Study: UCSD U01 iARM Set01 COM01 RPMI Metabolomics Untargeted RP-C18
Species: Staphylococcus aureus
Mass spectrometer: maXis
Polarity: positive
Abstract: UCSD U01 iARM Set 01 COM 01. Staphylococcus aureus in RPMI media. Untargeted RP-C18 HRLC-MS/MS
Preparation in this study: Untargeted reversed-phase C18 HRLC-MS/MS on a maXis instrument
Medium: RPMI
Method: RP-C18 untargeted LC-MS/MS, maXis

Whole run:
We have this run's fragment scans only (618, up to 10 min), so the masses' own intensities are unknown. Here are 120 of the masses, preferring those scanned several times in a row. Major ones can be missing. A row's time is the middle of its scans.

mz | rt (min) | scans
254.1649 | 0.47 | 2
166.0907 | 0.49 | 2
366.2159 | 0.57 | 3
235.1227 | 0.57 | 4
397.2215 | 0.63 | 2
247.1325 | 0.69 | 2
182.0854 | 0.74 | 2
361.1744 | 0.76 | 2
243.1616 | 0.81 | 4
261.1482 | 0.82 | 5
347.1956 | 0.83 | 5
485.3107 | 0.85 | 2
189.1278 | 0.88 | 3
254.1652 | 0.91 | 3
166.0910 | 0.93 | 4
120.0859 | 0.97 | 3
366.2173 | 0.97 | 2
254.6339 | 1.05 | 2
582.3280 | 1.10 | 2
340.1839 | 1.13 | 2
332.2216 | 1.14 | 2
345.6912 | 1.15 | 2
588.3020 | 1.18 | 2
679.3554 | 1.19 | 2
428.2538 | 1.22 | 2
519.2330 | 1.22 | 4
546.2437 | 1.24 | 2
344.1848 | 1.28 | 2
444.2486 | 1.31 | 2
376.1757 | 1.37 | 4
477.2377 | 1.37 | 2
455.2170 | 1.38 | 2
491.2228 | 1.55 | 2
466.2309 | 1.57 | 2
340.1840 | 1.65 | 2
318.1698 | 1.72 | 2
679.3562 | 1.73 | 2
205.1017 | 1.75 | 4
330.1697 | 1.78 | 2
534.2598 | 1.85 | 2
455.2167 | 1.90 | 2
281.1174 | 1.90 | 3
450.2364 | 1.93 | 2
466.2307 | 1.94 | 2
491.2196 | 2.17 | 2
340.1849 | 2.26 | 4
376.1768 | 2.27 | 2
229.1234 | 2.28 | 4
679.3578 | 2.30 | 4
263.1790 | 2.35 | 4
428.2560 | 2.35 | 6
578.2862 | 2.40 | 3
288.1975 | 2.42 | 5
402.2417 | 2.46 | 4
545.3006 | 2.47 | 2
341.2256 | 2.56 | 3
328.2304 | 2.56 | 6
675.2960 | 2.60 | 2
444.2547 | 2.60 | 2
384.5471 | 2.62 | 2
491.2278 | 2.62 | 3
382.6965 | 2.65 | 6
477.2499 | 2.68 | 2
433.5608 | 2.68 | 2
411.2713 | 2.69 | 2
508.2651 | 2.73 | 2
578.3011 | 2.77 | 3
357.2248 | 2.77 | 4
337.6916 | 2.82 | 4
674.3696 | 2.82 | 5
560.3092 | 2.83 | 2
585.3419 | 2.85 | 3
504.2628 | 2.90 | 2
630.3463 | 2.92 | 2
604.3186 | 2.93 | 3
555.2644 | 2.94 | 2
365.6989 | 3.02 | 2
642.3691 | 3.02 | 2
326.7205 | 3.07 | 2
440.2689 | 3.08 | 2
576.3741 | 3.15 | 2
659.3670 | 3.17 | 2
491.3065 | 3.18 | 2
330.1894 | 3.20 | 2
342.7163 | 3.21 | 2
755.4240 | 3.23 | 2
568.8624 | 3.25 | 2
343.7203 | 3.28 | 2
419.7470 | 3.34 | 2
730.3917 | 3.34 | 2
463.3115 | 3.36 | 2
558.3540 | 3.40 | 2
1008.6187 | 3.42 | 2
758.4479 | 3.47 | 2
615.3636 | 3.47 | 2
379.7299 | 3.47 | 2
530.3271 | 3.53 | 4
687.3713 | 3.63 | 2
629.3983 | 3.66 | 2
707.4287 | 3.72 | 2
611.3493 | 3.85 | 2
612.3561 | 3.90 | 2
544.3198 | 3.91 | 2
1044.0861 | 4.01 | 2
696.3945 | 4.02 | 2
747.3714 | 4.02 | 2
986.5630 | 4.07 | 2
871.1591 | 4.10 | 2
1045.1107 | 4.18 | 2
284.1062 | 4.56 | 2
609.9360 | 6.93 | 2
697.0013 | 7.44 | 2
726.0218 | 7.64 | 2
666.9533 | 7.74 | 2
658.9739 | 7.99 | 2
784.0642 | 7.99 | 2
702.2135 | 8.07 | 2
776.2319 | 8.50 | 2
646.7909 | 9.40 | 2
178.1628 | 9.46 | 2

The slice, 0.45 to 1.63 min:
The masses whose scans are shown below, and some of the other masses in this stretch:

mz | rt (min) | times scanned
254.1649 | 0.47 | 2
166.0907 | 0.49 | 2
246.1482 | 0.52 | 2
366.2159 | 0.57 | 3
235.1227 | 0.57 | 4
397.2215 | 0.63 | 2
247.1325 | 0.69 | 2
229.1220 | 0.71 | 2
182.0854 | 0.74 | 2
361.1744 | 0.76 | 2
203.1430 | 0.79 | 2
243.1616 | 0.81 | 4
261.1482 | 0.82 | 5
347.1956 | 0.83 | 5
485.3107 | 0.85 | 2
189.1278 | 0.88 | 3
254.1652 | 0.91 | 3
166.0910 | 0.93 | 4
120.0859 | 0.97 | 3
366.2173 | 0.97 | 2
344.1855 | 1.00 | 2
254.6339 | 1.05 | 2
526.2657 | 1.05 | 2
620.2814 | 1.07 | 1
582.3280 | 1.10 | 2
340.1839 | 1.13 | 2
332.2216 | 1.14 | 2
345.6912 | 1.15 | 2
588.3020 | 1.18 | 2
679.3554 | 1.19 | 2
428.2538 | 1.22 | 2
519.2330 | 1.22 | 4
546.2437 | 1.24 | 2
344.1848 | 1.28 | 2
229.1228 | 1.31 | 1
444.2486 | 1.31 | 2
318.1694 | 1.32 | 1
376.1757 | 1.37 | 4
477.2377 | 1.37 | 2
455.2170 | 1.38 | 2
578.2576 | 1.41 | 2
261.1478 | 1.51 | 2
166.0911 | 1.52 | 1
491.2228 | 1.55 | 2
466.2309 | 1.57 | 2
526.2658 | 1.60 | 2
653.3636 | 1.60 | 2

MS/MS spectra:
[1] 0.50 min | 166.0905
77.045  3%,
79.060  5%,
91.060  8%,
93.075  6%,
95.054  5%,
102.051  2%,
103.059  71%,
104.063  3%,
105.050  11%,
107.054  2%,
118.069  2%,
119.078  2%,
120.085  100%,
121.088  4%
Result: Mass differences fit CH2O2 to 120.085. Tentative formulas, best first: C6H16NO2S+, score 0.64. The first would be C6H15NO2S as [M+H]+. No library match.

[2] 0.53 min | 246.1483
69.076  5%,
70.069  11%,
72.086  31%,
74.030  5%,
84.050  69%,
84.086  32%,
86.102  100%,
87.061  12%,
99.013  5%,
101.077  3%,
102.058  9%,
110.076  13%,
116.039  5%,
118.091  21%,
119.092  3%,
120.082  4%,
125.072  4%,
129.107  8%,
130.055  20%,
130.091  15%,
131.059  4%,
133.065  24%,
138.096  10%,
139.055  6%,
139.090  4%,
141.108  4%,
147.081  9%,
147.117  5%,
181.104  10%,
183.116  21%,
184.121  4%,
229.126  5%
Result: Tentative composition C10H20N3O4+. The call may need more than this one scan. Much of the strong signal is not assigned to this ion.

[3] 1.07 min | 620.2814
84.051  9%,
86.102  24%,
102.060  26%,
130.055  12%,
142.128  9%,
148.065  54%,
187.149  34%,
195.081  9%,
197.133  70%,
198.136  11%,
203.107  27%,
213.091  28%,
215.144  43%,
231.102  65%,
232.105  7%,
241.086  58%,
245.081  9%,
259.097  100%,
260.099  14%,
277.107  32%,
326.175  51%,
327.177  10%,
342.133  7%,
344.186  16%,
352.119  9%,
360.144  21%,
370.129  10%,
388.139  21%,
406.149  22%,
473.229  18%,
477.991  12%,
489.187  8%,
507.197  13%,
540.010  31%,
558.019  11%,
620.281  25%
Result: C25H42N5O13+; most likely C25H41N5O13 as [M+H]+. No structure assigned. This scan alone may not settle the call. Estimated probability 0.89.

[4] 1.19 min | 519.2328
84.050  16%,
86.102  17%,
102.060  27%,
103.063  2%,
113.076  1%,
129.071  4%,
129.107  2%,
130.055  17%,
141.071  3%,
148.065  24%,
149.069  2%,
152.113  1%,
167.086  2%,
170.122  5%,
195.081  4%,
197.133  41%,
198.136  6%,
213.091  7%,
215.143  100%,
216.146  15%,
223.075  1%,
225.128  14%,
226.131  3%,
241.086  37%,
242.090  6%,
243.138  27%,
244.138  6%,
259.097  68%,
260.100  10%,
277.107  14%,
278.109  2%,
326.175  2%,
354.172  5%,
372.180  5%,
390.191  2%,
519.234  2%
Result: C21H35N4O11+; most likely C21H34N4O11 as [M+H]+. No structure assigned. Estimated probability 0.87. Class: Polypeptides. This scan alone may not settle the call.

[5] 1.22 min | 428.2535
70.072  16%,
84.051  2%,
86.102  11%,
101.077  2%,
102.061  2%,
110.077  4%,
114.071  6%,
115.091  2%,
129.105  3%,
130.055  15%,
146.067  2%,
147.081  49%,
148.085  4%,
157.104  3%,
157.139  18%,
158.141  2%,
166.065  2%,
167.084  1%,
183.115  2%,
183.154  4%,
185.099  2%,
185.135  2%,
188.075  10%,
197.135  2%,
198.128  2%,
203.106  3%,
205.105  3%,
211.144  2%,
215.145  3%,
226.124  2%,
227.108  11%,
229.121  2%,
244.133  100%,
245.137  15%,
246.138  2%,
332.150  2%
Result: Tentative composition C19H34N5O6+. Estimated probability 0.62.
Structure candidates for C19H33N5O6 [M+H]+, most likely first:
- CCC(C)C(NC(=O)C(C)N)C(=O)N1CCCC1C(=O)NC(CCC(N)=O)C(=O)O (in silico) (0.09)
- CC(C)CC(NC(=O)C(C)N)C(=O)N1CCCC1C(=O)NC(CCC(N)=O)C(=O)O (in silico) (0.04)
- none of these (0.87)

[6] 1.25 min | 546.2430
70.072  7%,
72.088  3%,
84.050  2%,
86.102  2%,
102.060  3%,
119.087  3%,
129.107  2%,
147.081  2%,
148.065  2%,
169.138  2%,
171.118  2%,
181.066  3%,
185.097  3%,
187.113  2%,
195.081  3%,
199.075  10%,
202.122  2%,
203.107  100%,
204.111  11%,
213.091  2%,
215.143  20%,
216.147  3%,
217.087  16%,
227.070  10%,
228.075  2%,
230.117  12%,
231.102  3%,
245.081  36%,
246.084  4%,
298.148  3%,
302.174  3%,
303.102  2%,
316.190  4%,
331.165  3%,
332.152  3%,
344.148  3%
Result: C22H36N5O11+; most likely C22H35N5O11 as [M+H]+. No structure assigned. Estimated probability 0.90.
Structure candidates for C22H35N5O11 [M+H]+, most likely first:
- CC(C)C(NC(=O)C(CCC(=O)O)NC(=O)C(N)CC(=O)O)C(=O)N1CCCC1C(=O)NC(CO)C(=O)O (in silico) (0.13)
- CC(C)C(NC(=O)C(CC(=O)O)NC(=O)C(N)CCC(=O)O)C(=O)N1CCCC1C(=O)NC(CO)C(=O)O (in silico) (0.04)
- none of these (0.83)

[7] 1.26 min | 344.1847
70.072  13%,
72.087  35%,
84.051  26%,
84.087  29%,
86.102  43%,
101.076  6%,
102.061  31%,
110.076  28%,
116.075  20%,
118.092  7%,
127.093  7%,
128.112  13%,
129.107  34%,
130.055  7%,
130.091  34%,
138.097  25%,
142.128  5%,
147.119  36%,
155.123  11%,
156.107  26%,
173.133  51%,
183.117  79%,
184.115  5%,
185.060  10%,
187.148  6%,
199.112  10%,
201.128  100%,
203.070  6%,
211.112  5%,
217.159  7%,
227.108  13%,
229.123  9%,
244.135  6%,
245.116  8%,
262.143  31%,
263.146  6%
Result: Tentative composition C15H26N3O6+. The call may need more than this one scan. Much of the strong signal is not assigned to this ion.

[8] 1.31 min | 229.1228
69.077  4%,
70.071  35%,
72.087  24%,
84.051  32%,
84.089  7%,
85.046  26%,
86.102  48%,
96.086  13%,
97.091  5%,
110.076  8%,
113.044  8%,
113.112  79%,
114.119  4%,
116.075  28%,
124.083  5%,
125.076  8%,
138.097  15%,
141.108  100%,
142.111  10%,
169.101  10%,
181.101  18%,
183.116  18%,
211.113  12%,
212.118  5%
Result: Mass differences fit H2O to 211.113, CH2O2 to 183.116, C2H4O2 to 169.101. No confident formula. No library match.

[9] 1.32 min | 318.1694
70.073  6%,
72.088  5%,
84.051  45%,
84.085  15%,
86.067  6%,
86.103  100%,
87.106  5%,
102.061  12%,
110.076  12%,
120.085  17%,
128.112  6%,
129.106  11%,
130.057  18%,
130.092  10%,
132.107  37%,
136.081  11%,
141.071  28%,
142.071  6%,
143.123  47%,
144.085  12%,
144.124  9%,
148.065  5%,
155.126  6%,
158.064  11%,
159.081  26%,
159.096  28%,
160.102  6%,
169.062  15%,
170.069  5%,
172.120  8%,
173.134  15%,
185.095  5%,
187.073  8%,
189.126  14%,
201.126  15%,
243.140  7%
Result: Mass differences fit C5H7NO3 to 189.126. Tentative composition C13H24N3O6+. The call may need more than this one scan. Much of the strong signal is not assigned to this ion.

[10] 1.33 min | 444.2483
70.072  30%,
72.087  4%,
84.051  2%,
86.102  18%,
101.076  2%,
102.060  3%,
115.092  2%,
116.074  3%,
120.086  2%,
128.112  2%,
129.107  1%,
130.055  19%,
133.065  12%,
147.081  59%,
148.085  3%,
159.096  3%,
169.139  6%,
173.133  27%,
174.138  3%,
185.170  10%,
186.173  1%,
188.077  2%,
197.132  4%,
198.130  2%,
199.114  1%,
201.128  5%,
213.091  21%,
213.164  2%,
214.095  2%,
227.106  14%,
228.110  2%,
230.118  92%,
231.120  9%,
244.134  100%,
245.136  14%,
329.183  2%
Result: C19H34N5O7+; most likely C19H33N5O7 as [M+H]+. No structure assigned. This scan alone may not settle the call. Estimated probability 0.75.

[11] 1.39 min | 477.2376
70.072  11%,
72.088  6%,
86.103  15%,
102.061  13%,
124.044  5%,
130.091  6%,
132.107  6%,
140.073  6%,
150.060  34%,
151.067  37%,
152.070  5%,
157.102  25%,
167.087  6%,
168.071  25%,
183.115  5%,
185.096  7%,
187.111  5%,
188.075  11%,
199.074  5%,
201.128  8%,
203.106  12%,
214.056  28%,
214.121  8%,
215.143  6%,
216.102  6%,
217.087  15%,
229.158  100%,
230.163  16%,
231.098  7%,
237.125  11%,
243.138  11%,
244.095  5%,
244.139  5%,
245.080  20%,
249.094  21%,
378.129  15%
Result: C20H37N4O7S+; most likely C20H36N4O7S as [M+H]+. No structure assigned. This scan alone may not settle the call. Estimated probability 0.79.
Structure candidates for C20H36N4O7S [M+H]+, most likely first:
- CCC(C)C(NC(=O)C1CCCN1C(=O)C(CCS(C)=O)NC(=O)C(N)C(C)O)C(=O)O (in silico) (0.07)
- CC(C)CC(NC(=O)C1CCCN1C(=O)C(CCS(C)=O)NC(=O)C(N)C(C)O)C(=O)O (in silico) (0.03)
- none of these (0.90)

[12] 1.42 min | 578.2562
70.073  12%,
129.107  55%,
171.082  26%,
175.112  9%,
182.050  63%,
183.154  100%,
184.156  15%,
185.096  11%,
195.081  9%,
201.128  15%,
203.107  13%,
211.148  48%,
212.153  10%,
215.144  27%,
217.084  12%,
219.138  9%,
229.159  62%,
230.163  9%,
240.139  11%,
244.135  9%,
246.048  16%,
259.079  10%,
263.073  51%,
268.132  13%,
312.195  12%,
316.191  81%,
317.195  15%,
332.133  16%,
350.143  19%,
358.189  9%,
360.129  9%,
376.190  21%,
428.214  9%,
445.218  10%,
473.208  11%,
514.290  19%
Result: C23H40N5O10S+; most likely C23H39N5O10S as [M+H]+. No structure assigned. This scan alone may not settle the call. Estimated probability 0.82.

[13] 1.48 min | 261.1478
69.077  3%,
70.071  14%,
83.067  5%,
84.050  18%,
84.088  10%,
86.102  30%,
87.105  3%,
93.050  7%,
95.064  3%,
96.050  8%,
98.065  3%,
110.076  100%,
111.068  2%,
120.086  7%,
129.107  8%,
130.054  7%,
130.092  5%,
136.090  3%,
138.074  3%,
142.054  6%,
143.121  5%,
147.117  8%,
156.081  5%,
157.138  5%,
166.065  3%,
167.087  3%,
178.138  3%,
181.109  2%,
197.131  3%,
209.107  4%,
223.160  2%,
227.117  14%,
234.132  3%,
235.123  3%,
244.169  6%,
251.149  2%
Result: Tentative composition C11H21N2O5+. The call may need more than this one scan. Much of the strong signal is not assigned to this ion.

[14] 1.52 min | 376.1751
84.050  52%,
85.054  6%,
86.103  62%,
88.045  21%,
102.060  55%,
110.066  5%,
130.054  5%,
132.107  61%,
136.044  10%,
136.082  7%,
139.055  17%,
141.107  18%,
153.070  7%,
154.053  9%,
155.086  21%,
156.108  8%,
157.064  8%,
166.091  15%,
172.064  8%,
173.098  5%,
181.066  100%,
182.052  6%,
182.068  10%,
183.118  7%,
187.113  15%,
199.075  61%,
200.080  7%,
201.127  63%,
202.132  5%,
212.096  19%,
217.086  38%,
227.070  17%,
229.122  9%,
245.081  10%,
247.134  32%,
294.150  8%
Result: Mass differences fit C5H7NO3 to 247.134. No confident formula. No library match.

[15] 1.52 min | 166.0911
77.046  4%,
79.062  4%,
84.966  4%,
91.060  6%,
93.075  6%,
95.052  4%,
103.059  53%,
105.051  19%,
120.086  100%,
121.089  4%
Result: Mass differences fit CH2O2 to 120.086. Tentative formulas, best first: C6H16NO2S+, score 0.33. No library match.

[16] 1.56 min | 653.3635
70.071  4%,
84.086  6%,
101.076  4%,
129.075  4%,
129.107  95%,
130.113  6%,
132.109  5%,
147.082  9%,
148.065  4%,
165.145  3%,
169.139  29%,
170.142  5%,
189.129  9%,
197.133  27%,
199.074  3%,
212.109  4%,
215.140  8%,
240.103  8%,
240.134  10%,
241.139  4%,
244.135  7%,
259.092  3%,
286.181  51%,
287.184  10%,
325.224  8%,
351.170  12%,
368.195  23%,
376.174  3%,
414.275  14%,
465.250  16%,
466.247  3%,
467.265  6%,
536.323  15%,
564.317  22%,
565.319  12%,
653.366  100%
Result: C29H49N8O9+; most likely C29H48N8O9 as [M+H]+. No structure assigned. Estimated probability 0.94.
Structure candidates for C29H48N8O9 [M+H]+, most likely first:
- CC(NC(=O)C(NC(=O)C1CCCN1C(=O)C(CCCCN)NC(=O)C(CCC(N)=O)NC(=O)C1CCC(=O)N1)C(C)C)C(=O)O (in silico) (0.14)
- none of these (0.86)

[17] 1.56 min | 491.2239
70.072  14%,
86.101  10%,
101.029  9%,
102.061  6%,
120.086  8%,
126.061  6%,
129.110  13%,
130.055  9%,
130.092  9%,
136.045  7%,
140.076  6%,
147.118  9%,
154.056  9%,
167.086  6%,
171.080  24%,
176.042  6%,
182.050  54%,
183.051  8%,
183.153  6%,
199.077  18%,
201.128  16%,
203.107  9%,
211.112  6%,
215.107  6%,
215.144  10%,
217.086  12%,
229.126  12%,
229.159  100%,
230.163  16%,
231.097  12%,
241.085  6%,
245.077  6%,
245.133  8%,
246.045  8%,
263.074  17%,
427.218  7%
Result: C20H35N4O8S+; most likely C20H34N4O8S as [M+H]+. No structure assigned. This scan alone may not settle the call. Estimated probability 0.75.

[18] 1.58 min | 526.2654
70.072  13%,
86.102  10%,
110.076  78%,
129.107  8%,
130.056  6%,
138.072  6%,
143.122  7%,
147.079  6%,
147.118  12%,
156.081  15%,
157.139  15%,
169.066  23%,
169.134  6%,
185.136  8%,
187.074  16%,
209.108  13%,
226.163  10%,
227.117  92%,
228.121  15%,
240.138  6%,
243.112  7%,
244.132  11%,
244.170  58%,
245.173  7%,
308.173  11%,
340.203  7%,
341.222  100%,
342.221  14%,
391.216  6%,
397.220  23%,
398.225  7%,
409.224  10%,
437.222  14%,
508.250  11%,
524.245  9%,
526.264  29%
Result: Mass differences fit C5H7NO3 to 397.220. [M+H]+ of C22H35N7O8; a weak lead is CC(C)CC(NC(=O)CNC(=O)C(N)CCC(=O)O)C(=O)NC(Cc1cnc[nH]1)C(=O)NC(C)C(=O)O or something close to it. Estimated probability 0.52. Class: Polypeptides.
Structure candidates for C22H35N7O8 [M+H]+, most likely first:
- CC(C)CC(NC(=O)CNC(=O)C(N)CCC(=O)O)C(=O)NC(Cc1cnc[nH]1)C(=O)NC(C)C(=O)O (0.24)
- CCC(C)C(NC(=O)CNC(=O)C(N)CCC(=O)O)C(=O)NC(Cc1cnc[nH]1)C(=O)NC(C)C(=O)O (in silico) (0.03)
- none of these (0.73)

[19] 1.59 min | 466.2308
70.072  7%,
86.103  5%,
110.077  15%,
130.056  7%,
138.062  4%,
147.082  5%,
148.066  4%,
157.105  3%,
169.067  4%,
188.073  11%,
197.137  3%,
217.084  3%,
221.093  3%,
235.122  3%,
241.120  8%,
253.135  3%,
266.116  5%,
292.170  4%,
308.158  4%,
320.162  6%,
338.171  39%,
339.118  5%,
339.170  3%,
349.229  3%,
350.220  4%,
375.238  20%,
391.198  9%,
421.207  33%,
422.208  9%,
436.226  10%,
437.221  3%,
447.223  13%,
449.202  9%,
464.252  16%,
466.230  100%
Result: Mass differences fit NH3 to 449.202, CH3NO to 421.207, C2H5NO2 to 391.198. C19H33N5NaO7+; most likely C19H33N5O7 as [M+Na]+. No structure assigned. Estimated probability 0.76.

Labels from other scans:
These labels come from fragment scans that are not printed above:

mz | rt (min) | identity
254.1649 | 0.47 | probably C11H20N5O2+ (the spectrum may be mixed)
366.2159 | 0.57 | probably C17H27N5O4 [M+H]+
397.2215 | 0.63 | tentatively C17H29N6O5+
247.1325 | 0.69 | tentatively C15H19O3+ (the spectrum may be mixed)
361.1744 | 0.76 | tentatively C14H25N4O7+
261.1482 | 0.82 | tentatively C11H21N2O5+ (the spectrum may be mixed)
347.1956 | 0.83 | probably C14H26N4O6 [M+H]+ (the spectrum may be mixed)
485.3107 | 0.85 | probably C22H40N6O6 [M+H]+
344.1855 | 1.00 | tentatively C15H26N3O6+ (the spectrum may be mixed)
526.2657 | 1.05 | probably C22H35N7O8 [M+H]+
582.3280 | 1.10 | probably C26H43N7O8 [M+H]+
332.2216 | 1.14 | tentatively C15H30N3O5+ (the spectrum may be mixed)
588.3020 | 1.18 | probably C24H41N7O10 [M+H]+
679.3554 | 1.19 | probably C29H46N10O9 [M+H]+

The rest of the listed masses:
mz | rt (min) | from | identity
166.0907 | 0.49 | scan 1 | unknown
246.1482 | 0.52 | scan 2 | tentatively C10H20N3O4+ (the spectrum may be mixed)
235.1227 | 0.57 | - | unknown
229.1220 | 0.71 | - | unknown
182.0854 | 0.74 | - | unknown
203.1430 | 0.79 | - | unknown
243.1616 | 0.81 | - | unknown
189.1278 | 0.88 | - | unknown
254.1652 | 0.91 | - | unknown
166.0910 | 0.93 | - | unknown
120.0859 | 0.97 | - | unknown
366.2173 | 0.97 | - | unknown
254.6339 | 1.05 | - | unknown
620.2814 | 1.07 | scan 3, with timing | probably C25H41N5O13 [M+H]+, though it may just be [M+K]+ of the molecule that gives 582.3280 (C26H43N7O8)
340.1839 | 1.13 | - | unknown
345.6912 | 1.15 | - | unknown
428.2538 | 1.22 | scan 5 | tentatively C19H34N5O6+
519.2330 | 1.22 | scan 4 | probably C21H34N4O11 [M+H]+
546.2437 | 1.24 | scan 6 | probably C22H35N5O11 [M+H]+
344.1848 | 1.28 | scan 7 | tentatively C15H26N3O6+ (the spectrum may be mixed)
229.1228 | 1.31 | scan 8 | unknown
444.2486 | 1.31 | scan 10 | probably C19H33N5O7 [M+H]+
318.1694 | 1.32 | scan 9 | tentatively C13H24N3O6+ (the spectrum may be mixed)
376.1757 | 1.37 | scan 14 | unknown
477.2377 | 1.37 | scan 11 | probably C20H36N4O7S [M+H]+
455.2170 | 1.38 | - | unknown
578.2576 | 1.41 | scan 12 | probably C23H39N5O10S [M+H]+
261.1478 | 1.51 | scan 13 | tentatively C11H21N2O5+ (the spectrum may be mixed)
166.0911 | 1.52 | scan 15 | unknown
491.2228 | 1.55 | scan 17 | probably C20H34N4O8S [M+H]+
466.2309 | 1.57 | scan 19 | probably C19H33N5O7 [M+Na]+
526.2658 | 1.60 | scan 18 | tentatively CC(C)CC(NC(=O)CNC(=O)C(N)CCC(=O)O)C(=O)NC(Cc1cnc[nH]1)C(=O)NC(C)C(=O)O or an isomer, C22H35N7O8 [M+H]+
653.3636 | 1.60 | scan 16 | probably C29H48N8O9 [M+H]+